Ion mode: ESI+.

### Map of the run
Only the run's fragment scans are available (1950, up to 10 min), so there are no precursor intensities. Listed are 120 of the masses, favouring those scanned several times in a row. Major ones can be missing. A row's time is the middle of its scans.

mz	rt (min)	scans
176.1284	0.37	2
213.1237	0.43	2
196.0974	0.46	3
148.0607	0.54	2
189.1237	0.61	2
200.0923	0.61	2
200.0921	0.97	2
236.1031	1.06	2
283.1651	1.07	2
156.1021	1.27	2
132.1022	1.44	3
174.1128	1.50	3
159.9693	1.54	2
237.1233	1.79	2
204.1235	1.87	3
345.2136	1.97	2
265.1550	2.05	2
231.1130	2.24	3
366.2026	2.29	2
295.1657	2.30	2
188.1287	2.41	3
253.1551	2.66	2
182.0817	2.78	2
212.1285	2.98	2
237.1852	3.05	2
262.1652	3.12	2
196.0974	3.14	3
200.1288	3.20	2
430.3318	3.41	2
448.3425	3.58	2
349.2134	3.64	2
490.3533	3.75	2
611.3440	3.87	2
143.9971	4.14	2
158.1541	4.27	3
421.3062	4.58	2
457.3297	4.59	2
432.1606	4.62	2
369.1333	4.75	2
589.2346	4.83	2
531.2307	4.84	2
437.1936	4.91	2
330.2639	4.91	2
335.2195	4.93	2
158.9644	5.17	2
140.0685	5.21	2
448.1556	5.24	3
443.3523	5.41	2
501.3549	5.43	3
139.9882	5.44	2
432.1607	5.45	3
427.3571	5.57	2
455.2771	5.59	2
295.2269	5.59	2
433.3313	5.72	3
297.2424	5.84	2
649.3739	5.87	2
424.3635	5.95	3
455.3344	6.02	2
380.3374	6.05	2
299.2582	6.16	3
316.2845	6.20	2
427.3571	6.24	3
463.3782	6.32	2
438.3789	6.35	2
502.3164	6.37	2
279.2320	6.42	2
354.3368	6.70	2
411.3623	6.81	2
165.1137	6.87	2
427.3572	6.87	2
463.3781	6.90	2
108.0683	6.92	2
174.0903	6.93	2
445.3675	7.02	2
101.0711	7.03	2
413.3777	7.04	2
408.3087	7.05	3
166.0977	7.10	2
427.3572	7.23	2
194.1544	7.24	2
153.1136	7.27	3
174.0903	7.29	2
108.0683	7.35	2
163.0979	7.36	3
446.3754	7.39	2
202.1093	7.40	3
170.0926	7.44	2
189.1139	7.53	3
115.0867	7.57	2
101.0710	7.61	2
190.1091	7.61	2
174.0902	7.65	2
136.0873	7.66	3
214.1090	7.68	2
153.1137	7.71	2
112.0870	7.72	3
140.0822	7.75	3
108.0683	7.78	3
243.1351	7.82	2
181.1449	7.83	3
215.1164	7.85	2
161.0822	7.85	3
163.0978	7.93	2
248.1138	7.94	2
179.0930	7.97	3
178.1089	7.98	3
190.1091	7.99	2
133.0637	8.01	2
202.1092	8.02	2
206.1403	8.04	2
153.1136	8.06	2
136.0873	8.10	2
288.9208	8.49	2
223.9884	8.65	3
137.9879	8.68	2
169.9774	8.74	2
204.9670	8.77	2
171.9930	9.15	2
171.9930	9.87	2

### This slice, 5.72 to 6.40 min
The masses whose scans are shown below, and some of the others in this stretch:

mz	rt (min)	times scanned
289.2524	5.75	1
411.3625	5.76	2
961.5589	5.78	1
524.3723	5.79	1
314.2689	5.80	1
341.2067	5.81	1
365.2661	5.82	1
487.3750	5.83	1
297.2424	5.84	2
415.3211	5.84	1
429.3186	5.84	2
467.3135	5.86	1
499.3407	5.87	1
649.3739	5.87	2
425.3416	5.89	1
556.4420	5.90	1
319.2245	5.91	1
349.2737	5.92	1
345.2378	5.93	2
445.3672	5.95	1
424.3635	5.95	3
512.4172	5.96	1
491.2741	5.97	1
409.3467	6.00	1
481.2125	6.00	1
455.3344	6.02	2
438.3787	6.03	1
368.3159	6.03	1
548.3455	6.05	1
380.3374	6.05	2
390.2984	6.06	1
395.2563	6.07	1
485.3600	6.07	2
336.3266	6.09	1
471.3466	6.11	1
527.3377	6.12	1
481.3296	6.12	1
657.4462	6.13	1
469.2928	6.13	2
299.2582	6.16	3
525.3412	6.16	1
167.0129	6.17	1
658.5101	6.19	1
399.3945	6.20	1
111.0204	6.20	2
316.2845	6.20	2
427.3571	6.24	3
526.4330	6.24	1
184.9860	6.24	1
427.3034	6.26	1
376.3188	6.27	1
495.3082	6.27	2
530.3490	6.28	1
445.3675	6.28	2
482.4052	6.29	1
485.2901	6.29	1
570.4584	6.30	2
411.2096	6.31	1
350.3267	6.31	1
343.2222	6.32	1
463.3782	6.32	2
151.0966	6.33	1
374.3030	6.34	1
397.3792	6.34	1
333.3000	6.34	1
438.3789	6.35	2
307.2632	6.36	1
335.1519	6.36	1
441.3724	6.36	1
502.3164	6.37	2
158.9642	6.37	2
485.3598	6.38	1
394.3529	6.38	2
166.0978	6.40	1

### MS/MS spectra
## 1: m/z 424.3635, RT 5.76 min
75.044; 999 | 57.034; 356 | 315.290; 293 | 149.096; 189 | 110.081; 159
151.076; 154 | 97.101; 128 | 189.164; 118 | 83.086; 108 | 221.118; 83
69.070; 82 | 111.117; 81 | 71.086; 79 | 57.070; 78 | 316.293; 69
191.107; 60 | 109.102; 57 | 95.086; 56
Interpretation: Likely formula C22H46O6 ([M+NH4]+, ion C22H50NO6+).
Annotated peaks:
  57.034 = C3H5O+
  57.070 = C4H9+
  69.070 = C5H9+
  71.086 = C5H11+
  75.044 = C3H7O2+
  83.086 = C6H11+
  95.086 = C7H11+
  97.101 = C7H13+
  109.102 = C8H13+
  111.117 = C8H15+
  149.096 = C10H13O+
  151.076 = C9H11O2+
  189.164 = C14H21+
  315.290 = C19H39O3+
Structure candidates for C22H46O6 [M+NH4]+, most likely first:
  3-[16-(2,3-dihydroxypropoxy)hexadecoxy]propane-1,2-diol, OCC(O)COCCCCCCCCCCCCCCCCOCC(O)CO: 26%
  none of these: 74%

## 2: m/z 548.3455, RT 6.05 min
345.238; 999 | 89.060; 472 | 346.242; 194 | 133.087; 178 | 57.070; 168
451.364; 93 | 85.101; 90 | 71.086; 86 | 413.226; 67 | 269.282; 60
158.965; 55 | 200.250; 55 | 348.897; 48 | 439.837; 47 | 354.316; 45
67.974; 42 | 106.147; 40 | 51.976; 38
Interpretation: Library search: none. No formula scored well. By mass alone: 133.087 C6H13O3+, 89.060 C4H9O2+, 85.101 C6H13+, 71.086 C5H11+.

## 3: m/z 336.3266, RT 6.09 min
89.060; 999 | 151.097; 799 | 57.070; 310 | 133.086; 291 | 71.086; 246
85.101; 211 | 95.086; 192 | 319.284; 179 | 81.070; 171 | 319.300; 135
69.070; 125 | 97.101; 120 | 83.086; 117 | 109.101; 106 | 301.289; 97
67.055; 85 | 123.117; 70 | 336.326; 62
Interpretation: The ion is C22H42NO+. A better scan would help confirm this. Much of the strong signal is not assigned to this ion.

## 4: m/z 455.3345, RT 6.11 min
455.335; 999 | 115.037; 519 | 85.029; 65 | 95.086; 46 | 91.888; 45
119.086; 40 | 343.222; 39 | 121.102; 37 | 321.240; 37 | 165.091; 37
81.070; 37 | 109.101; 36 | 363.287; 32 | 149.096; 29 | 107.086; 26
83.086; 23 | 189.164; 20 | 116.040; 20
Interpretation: Ion formula probably C24H48NaO6+.
Annotated peaks:
  81.070 = C6H9+
  83.086 = C6H11+
  85.029 = C4H5O2+
  95.086 = C7H11+
  107.086 = C8H11+
  109.101 = C8H13+
  115.037 = C3H8NaO3+
  119.086 = C9H11+
  121.102 = C9H13+
  149.096 = C10H13O+
  165.091 = C10H13O2+
  321.240 = C18H34NaO3+
  363.287 = C21H40NaO3+ loss of C3H8O3
  455.335 = precursor

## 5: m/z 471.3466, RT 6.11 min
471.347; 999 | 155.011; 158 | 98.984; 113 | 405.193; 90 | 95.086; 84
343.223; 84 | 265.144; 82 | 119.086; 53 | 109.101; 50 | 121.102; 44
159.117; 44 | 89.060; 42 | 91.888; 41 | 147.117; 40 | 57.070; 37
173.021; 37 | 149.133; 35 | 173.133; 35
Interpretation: The ion is C30H47O4+. Class: Prenol lipids.
Annotated peaks:
  57.070 = C4H9+
  95.086 = C7H11+
  109.101 = C8H13+
  119.086 = C9H11+
  121.102 = C9H13+
  147.117 = C11H15+
  149.133 = C11H17+
  159.117 = C12H15+
  173.133 = C13H17+
  265.144 = C15H21O4+
  471.347 = precursor

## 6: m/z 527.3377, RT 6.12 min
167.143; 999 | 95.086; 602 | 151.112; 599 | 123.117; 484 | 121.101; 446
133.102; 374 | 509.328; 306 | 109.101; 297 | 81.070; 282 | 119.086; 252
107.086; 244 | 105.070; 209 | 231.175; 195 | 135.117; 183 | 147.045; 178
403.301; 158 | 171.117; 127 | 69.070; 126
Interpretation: Ion formula probably C32H47O6+.
Annotated peaks:
  69.070 = C5H9+
  81.070 = C6H9+
  95.086 = C7H11+
  105.070 = C8H9+
  107.086 = C8H11+
  109.101 = C8H13+
  119.086 = C9H11+
  121.101 = C9H13+
  123.117 = C9H15+
  133.102 = C10H13+
  135.117 = C10H15+
  147.045 = C9H7O2+
  151.112 = C10H15O+
  167.143 = C11H19O+
  171.117 = C13H15+
  231.175 = C16H23O+
  403.301 = C29H39O+
  509.328 = C32H45O5+ loss of H2O

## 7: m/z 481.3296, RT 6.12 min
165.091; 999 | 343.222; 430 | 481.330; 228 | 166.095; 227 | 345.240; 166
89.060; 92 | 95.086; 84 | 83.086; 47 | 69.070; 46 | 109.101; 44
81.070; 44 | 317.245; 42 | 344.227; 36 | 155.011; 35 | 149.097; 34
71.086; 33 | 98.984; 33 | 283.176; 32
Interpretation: Ion formula probably C29H46NaO4+.
Annotated peaks:
  69.070 = C5H9+
  81.070 = C6H9+
  83.086 = C6H11+
  95.086 = C7H11+
  109.101 = C8H13+
  165.091 = C10H13O2+
  317.245 = C19H34NaO2+
  345.240 = C20H34NaO3+
  481.330 = precursor

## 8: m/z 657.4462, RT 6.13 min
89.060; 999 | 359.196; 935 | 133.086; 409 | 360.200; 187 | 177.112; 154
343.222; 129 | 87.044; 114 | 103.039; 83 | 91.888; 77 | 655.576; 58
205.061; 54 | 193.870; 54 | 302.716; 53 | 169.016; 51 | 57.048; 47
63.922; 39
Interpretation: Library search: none. No formula scored well. By mass alone: 133.086 C6H13O3+, 103.039 C4H7O3+, 89.060 C4H9O2+, 87.044 C4H7O2+.

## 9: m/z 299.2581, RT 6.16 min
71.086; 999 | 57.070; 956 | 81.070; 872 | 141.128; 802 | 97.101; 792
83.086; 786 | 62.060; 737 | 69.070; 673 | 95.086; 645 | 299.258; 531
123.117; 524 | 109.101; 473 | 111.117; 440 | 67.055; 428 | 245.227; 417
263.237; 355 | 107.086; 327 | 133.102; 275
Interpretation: Likely formula C18H34O3 ([M+H]+, ion C18H35O3+). Class: Fatty Acyls.
Annotated peaks:
  57.070 = C4H9+
  67.055 = C5H7+
  69.070 = C5H9+
  71.086 = C5H11+
  81.070 = C6H9+
  83.086 = C6H11+
  95.086 = C7H11+
  97.101 = C7H13+
  107.086 = C8H11+
  109.101 = C8H13+
  111.117 = C8H15+
  123.117 = C9H15+
  133.102 = C10H13+
  141.128 = C9H17O+
  245.227 = C18H29+ loss of 3 H2O
  263.237 = C18H31O+ loss of 2 H2O
  299.258 = precursor
Structure candidates for C18H34O3 [M+H]+, most likely first:
  9-Oxooctadecanoic acid, CCCCCCCCCC(=O)CCCCCCCC(=O)O: 46%
  10-Oxooctadecanoic acid, CCCCCCCCC(=O)CCCCCCCCC(=O)O: 5%
  FA 18:1+1O, CCCCCCCCC1OC1CCCCCCCC(=O)O: 4%
  none of these: 45%

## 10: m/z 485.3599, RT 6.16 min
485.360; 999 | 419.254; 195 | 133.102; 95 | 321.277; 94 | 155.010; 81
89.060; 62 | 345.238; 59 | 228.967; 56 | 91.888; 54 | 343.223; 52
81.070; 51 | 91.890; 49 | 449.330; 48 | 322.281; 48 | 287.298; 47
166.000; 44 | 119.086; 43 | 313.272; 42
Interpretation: The ion is C29H50NaO4+. This ion alone may not settle the call.

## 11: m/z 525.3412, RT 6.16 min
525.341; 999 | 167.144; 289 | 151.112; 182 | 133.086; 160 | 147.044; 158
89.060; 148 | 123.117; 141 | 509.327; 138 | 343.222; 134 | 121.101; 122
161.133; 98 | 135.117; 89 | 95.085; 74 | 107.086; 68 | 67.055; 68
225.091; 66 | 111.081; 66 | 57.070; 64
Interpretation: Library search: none. Candidate ion formulas, none certain: C29H49O8+, score 0.10. By mass alone: 167.144 C11H19O+, 161.133 C12H17+, 151.112 C10H15O+, 135.117 C10H15+, 133.086 C6H13O3+, 123.117 C9H15+, 121.101 C9H13+, 111.081 C7H11O+, 107.086 C8H11+, 95.085 C7H11+, 89.060 C4H9O2+, 67.055 C5H7+, 57.070 C4H9+.

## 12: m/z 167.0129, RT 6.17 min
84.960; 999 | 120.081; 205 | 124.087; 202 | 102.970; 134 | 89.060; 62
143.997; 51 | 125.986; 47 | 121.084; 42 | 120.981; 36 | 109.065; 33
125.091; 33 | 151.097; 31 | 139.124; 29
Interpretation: Probably not a sample metabolite as such: calcium adduct ion, CaC5H7N2O2+.

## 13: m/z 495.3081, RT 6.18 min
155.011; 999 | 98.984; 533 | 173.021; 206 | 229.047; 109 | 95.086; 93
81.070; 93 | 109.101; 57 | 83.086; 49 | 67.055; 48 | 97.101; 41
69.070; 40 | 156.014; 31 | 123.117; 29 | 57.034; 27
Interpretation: Likely formula C24H47O8P ([M+H]+, ion C24H48O8P+). Class: Glycerophospholipids.
Annotated peaks:
  67.055 = C5H7+
  81.070 = C6H9+
  83.086 = C6H11+
  95.086 = C7H11+
  97.101 = C7H13+
  98.984 = H4O4P+
  109.101 = C8H13+
  155.011 = C3H8O5P+
  173.021 = C3H10O6P+
  229.047 = C6H14O7P+

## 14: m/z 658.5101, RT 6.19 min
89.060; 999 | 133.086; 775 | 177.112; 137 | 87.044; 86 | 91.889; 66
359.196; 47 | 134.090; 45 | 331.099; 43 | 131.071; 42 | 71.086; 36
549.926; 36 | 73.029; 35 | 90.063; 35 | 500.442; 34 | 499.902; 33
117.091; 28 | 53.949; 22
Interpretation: Likely formula C33H68O11 ([M+NH4]+, ion C33H72NO11+). Class: Organooxygen compounds.
Annotated peaks:
  87.044 = C4H7O2+
  89.060 = C4H9O2+
  131.071 = C6H11O3+
  133.086 = C6H13O3+
  177.112 = C8H17O4+
Structure candidates for C33H68O11 [M+NH4]+, most likely first:
  C13-Alcohol-10-ethoxylate, CCCCCCCCCCCCCOCCOCCOCCOCCOCCOCCOCCOCCOCCOCCO: 23%
  CCCCCCCCCCCC(C)OCCOCCOCCOCCOCCOCCOCCOCCOCCOCCO: 20%
  CC(C)CCCCCCCCCCOCCOCCOCCOCCOCCOCCOCCOCCOCCOCCO: 5%
  none of these: 52%

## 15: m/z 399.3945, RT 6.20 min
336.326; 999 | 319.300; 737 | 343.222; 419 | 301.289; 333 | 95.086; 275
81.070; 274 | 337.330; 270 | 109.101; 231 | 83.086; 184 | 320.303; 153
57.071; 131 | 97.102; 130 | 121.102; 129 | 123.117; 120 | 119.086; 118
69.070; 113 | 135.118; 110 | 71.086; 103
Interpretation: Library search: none. No formula scored well. By mass alone: 135.118 C10H15+, 123.117 C9H15+, 121.102 C9H13+, 119.086 C9H11+, 109.101 C8H13+, 97.102 C7H13+, 95.086 C7H11+, 83.086 C6H11+, 81.070 C6H9+, 71.086 C5H11+, 69.070 C5H9+.

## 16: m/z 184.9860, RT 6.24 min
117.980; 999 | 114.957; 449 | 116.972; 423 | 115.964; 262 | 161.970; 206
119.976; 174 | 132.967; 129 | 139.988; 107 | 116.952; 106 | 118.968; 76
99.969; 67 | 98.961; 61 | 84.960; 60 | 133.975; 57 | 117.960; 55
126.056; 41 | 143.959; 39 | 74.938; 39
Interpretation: Reads as inorganic or metal-containing ion. A better scan would help confirm this.

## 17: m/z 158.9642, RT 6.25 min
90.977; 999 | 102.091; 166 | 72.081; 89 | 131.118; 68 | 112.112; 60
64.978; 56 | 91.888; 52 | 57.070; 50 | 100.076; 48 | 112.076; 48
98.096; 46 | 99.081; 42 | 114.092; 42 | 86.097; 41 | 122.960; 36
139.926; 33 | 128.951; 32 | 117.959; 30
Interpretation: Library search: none. No formula scored well.

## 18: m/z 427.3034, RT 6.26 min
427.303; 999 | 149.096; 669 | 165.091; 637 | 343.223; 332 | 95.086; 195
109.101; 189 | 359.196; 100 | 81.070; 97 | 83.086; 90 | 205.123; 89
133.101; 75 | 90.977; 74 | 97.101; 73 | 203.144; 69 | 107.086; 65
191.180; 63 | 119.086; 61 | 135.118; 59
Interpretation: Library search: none. No formula scored well. By mass alone: 149.096 C10H13O+, 133.101 C10H13+, 119.086 C9H11+, 109.101 C8H13+, 107.086 C8H11+, 97.101 C7H13+, 95.086 C7H11+, 83.086 C6H11+, 81.070 C6H9+.

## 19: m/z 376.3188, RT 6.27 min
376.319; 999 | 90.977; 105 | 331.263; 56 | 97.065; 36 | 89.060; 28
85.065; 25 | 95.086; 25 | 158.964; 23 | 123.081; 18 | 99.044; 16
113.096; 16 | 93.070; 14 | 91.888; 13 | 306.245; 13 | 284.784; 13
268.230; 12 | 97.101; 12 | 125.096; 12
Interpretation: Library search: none. No formula scored well. By mass alone: 125.096 C8H13O+, 123.081 C8H11O+, 113.096 C7H13O+, 99.044 C5H7O2+, 97.101 C7H13+, 97.065 C6H9O+, 95.086 C7H11+, 93.070 C7H9+, 89.060 C4H9O2+, 85.065 C5H9O+.

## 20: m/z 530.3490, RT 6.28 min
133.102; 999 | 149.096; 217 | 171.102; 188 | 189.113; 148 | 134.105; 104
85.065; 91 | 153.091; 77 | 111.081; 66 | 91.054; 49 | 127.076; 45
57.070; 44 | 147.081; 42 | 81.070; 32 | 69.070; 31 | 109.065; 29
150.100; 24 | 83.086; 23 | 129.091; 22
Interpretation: Likely formula C31H44O6 ([M+NH4]+, ion C31H48NO6+). Class: Benzene and substituted derivatives.
Annotated peaks:
  57.070 = C4H9+
  85.065 = C5H9O+
  91.054 = C7H7+
  111.081 = C7H11O+
  127.076 = C7H11O2+
  133.102 = C10H13+
  147.081 = C10H11O+
  149.096 = C10H13O+
  153.091 = C9H13O2+
  171.102 = C9H15O3+
  189.113 = C9H17O4+

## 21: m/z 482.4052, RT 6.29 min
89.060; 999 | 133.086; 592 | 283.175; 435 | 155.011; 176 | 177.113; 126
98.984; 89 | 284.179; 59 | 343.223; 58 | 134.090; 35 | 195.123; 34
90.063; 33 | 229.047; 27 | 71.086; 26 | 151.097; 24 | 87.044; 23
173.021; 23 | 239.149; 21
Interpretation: Likely formula C25H52O7 ([M+NH4]+, ion C25H56NO7+). Class: Organooxygen compounds.
Annotated peaks:
  283.175 = C12H27O7+
Structure candidates for C25H52O7 [M+NH4]+, most likely first:
  CCCCCCCCCCCCCOCCOCCOCCOCCOCCOCCO: 27%
  CCCCCCCCCCCC(C)OCCOCCOCCOCCOCCOCCO (in silico): 8%
  none of these: 65%

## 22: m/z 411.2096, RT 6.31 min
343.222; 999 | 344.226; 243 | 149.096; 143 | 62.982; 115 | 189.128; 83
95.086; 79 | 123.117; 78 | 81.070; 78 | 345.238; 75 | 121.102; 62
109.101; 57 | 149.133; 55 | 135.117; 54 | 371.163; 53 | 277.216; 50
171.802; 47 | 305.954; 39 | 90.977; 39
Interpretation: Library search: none. No formula scored well. By mass alone: 149.133 C11H17+, 149.096 C10H13O+, 135.117 C10H15+, 123.117 C9H15+, 121.102 C9H13+, 109.101 C8H13+, 95.086 C7H11+, 81.070 C6H9+.

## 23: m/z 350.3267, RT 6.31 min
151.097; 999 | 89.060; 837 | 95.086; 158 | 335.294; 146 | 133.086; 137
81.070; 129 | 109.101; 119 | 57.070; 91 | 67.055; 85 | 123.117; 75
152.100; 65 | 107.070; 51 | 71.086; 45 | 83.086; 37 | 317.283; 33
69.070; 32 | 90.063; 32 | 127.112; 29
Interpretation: [M+NH4]+ of C19H40O4; a weak lead is 2-[2-(2-tridecoxyethoxy)ethoxy]ethanol, CCCCCCCCCCCCCOCCOCCOCCO or something close to it. Class: Organooxygen compounds.
Annotated peaks:
  57.070 = C4H9+
  67.055 = C5H7+
  71.086 = C5H11+
  81.070 = C6H9+
  95.086 = C7H11+
  107.070 = C4H11O3+
  109.101 = C8H13+
  123.117 = C9H15+
  151.097 = C6H15O4+
Structure candidates for C19H40O4 [M+NH4]+, most likely first:
  2-[2-(2-tridecoxyethoxy)ethoxy]ethanol, CCCCCCCCCCCCCOCCOCCOCCO: 38%
  2-[2-(2-tridecan-2-yloxyethoxy)ethoxy]ethanol, CCCCCCCCCCCC(C)OCCOCCOCCO: 5%
  2-[2-[2-(11-methyldodecoxy)ethoxy]ethoxy]ethanol, CC(C)CCCCCCCCCCOCCOCCOCCO: 4%
  none of these: 53%

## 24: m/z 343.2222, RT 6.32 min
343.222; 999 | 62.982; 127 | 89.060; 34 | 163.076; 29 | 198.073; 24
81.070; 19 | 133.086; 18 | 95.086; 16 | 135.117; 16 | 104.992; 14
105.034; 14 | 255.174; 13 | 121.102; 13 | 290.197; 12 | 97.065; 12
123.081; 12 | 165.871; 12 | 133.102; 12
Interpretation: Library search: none. No formula scored well. By mass alone: 135.117 C10H15+, 133.102 C10H13+, 133.086 C6H13O3+, 123.081 C8H11O+, 121.102 C9H13+, 97.065 C6H9O+, 95.086 C7H11+, 89.060 C4H9O2+, 81.070 C6H9+.

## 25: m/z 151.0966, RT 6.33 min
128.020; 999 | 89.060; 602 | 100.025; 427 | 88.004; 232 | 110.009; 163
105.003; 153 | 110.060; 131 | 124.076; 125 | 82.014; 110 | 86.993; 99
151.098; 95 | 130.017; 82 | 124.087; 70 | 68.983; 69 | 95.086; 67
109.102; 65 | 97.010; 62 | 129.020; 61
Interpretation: The ion is C6H15O4+. Much of the strong signal is not assigned to this ion.

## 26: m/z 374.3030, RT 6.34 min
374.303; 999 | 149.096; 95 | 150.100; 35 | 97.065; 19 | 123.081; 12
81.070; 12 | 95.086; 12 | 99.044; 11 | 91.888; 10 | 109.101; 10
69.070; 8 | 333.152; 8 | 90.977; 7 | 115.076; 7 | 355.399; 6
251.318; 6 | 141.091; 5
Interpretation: The ion is C22H41NNaO2+. This ion alone may not settle the call.
Annotated peaks:
  69.070 = C5H9+
  81.070 = C6H9+
  95.086 = C7H11+
  97.065 = C6H9O+
  99.044 = C5H7O2+
  109.101 = C8H13+
  115.076 = C6H11O2+
  123.081 = C8H11O+
  141.091 = C8H13O2+
  149.096 = C10H13O+
  374.303 = precursor

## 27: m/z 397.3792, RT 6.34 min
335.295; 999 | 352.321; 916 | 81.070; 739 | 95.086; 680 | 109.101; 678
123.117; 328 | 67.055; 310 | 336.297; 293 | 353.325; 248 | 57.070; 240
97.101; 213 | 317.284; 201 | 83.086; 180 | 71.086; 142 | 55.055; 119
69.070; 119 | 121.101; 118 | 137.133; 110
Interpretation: Ion formula probably C24H49N2O2+. This ion alone may not settle the call.
Annotated peaks:
  55.055 = C4H7+
  57.070 = C4H9+
  67.055 = C5H7+
  69.070 = C5H9+
  71.086 = C5H11+
  81.070 = C6H9+
  83.086 = C6H11+
  95.086 = C7H11+
  97.101 = C7H13+
  109.101 = C8H13+
  121.101 = C9H13+
  123.117 = C9H15+
  137.133 = C10H17+
  352.321 = C22H42NO2+ loss of C2H7N

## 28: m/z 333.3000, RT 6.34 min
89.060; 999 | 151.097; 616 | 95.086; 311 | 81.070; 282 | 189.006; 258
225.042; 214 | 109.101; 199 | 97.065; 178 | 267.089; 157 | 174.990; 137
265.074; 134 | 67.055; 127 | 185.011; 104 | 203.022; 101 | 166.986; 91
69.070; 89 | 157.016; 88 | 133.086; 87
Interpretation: Appears at about the same time as scan 23, and together they fit one molecule, C19H40O4, as [M+NH4]+ there and [M+H]+ here. The ion is then C19H41O4+.
Annotated peaks:
  67.055 = C5H7+
  69.070 = C5H9+
  81.070 = C6H9+
  95.086 = C7H11+
  97.065 = C6H9O+
  109.101 = C8H13+
  151.097 = C6H15O4+
Structure candidates for C19H40O4 [M+H]+, most likely first:
  2-[2-(2-tridecoxyethoxy)ethoxy]ethanol, CCCCCCCCCCCCCOCCOCCOCCO: 49%
  none of these: 51%

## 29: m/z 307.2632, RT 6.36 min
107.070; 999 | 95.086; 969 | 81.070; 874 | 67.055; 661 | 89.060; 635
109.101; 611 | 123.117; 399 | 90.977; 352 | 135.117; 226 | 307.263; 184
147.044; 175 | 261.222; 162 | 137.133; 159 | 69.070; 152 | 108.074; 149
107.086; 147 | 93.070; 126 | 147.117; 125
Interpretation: The ion is C20H35O2+.
Annotated peaks:
  67.055 = C5H7+
  69.070 = C5H9+
  81.070 = C6H9+
  93.070 = C7H9+
  95.086 = C7H11+
  107.086 = C8H11+
  109.101 = C8H13+
  123.117 = C9H15+
  135.117 = C10H15+
  137.133 = C10H17+
  147.117 = C11H15+
  261.222 = C18H29O+ loss of C2H6O
  307.263 = precursor

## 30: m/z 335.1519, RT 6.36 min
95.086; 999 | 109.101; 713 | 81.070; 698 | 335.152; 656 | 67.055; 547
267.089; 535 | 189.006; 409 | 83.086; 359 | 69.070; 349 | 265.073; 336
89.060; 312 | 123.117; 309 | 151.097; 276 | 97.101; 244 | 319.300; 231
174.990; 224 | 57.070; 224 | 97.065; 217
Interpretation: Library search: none. No formula scored well. Neutral losses: C5H8 to 267.089. By mass alone: 151.097 C6H15O4+, 123.117 C9H15+, 109.101 C8H13+, 97.101 C7H13+, 97.065 C6H9O+, 95.086 C7H11+, 89.060 C4H9O2+, 83.086 C6H11+, 81.070 C6H9+, 69.070 C5H9+, 67.055 C5H7+, 57.070 C4H9+.

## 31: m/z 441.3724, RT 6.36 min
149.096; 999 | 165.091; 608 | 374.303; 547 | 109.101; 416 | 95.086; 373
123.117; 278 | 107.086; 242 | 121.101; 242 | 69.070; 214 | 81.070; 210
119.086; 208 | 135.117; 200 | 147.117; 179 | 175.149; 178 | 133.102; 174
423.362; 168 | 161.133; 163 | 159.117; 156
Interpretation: Likely formula C30H48O2 ([M+H]+, ion C30H49O2+). Class: Prenol lipids.
Annotated peaks:
  69.070 = C5H9+
  81.070 = C6H9+
  95.086 = C7H11+
  107.086 = C8H11+
  109.101 = C8H13+
  119.086 = C9H11+
  121.101 = C9H13+
  123.117 = C9H15+
  133.102 = C10H13+
  135.117 = C10H15+
  147.117 = C11H15+
  149.096 = C10H13O+
  159.117 = C12H15+
  161.133 = C12H17+
  165.091 = C10H13O2+
  175.149 = C13H19+
  423.362 = C30H47O+ loss of H2O
Structure candidates for C30H48O2 [M+H]+, most likely first:
  allobetulone, CC1(C)CCC23CCC4(C)C(CCC5C6(C)CCC(=O)C(C)(C)C6CCC54C)C2C1OC3: 8%
  Canophyllal, CC1C(=O)CCC2C1(C)CCC1C2(C)CCC2(C)C3CC(C)(C)CCC3(C=O)CCC12C: 6%
  none of these: 86%

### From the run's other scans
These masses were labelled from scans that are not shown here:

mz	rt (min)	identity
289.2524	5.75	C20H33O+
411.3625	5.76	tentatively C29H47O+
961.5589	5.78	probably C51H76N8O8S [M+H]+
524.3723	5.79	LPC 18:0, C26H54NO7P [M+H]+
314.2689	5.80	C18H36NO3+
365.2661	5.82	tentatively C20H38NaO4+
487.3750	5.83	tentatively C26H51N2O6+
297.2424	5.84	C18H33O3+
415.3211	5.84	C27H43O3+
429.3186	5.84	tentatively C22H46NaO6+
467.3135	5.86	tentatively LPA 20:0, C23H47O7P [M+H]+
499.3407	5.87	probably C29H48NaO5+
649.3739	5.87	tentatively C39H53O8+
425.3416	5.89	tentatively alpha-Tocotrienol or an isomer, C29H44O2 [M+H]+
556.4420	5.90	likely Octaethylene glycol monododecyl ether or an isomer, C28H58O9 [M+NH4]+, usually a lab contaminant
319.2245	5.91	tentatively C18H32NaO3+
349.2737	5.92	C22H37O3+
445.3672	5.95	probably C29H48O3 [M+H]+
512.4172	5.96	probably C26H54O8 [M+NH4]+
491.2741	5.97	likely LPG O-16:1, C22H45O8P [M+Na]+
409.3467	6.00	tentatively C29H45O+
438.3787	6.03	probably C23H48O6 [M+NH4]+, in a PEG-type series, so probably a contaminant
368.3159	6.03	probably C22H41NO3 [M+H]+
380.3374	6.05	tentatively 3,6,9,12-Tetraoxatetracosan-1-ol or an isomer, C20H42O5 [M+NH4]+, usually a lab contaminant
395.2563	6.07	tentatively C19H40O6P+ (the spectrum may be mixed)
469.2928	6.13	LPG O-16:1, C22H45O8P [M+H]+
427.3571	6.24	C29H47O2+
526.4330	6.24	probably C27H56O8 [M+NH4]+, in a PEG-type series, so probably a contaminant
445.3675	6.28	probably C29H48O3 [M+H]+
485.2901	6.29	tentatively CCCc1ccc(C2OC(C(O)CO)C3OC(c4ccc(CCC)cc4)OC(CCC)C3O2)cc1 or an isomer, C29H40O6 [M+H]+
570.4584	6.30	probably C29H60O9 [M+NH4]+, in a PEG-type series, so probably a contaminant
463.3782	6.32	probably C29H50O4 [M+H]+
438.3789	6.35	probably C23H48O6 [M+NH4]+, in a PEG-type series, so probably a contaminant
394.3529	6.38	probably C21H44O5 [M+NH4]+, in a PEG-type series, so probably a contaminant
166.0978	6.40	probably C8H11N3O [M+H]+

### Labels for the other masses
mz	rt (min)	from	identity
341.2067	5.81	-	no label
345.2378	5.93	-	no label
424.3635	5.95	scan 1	probably C22H46O6 [M+NH4]+
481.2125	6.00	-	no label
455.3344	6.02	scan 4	tentatively C24H48NaO6+
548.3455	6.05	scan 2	no label
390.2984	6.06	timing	probably [M+Na]+ of the molecule that gives 368.3159 (C22H41NO3)
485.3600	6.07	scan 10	probably C29H50NaO4+
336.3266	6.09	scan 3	probably C22H42NO+ (the spectrum may be mixed)
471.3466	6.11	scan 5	C30H47O4+
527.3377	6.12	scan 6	tentatively C32H47O6+
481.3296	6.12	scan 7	tentatively C29H46NaO4+
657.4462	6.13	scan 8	no label
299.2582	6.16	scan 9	probably C18H34O3 [M+H]+
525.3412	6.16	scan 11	no label
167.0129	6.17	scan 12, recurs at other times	probably a calcium adduct ion (perhaps background, or a peak's tail)
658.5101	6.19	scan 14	probably C33H68O11 [M+NH4]+
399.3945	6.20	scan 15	no label
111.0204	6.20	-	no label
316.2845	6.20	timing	probably [M+NH4]+ of the molecule that gives 299.2582 (C18H34O3)
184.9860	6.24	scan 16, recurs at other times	probably an inorganic or metal-containing ion (perhaps background, or a peak's tail)
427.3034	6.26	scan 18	no label
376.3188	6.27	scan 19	no label
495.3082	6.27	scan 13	probably C24H47O8P [M+H]+
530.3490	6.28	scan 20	probably C31H44O6 [M+NH4]+
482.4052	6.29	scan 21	probably C25H52O7 [M+NH4]+, in a PEG-type series, so probably a contaminant
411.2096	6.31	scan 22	no label
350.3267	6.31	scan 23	tentatively 2-[2-(2-tridecoxyethoxy)ethoxy]ethanol or an isomer, C19H40O4 [M+NH4]+, usually a lab contaminant
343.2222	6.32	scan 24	no label
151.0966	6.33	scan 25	probably C6H15O4+ (the spectrum may be mixed)
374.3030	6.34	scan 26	probably C22H41NNaO2+
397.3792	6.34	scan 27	tentatively C24H49N2O2+
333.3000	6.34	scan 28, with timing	probably [M+H]+ of the molecule that gives 350.3267 (tentatively 2-[2-(2-tridecoxyethoxy)ethoxy]ethanol or an isomer), usually a lab contaminant
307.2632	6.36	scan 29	C20H35O2+
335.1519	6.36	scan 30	no label
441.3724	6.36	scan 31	probably C30H48O2 [M+H]+
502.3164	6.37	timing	probably [M+NH4]+ of the molecule that gives 485.2901 (C29H40O6)
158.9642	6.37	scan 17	no label
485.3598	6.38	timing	probably [M+Na]+ of the molecule that gives 463.3782 (C29H50O4)

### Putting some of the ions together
- At 6.03 min, 2 masses probably come from one molecule, C22H41NO3: 368.3159 [M+H]+ and 390.2984 [M+Na]+.
- At 6.16 min, 2 masses probably come from one molecule, C18H34O3: 299.2582 [M+H]+ and 316.2845 [M+NH4]+.
- At 6.29 min, 2 masses probably come from one molecule, tentatively CCCc1ccc(C2OC(C(O)CO)C3OC(c4ccc(CCC)cc4)OC(CCC)C3O2)cc1 or an isomer (C29H40O6): 485.2901 [M+H]+ and 502.3164 [M+NH4]+.
- At 6.31 min, 2 masses probably come from one molecule, tentatively 2-[2-(2-tridecoxyethoxy)ethoxy]ethanol or an isomer (C19H40O4), usually a lab contaminant: 350.3267 [M+NH4]+ and 333.3000 [M+H]+.
- At 6.32 min, 2 masses probably come from one molecule, C29H50O4: 463.3782 [M+H]+ and 485.3598 [M+Na]+.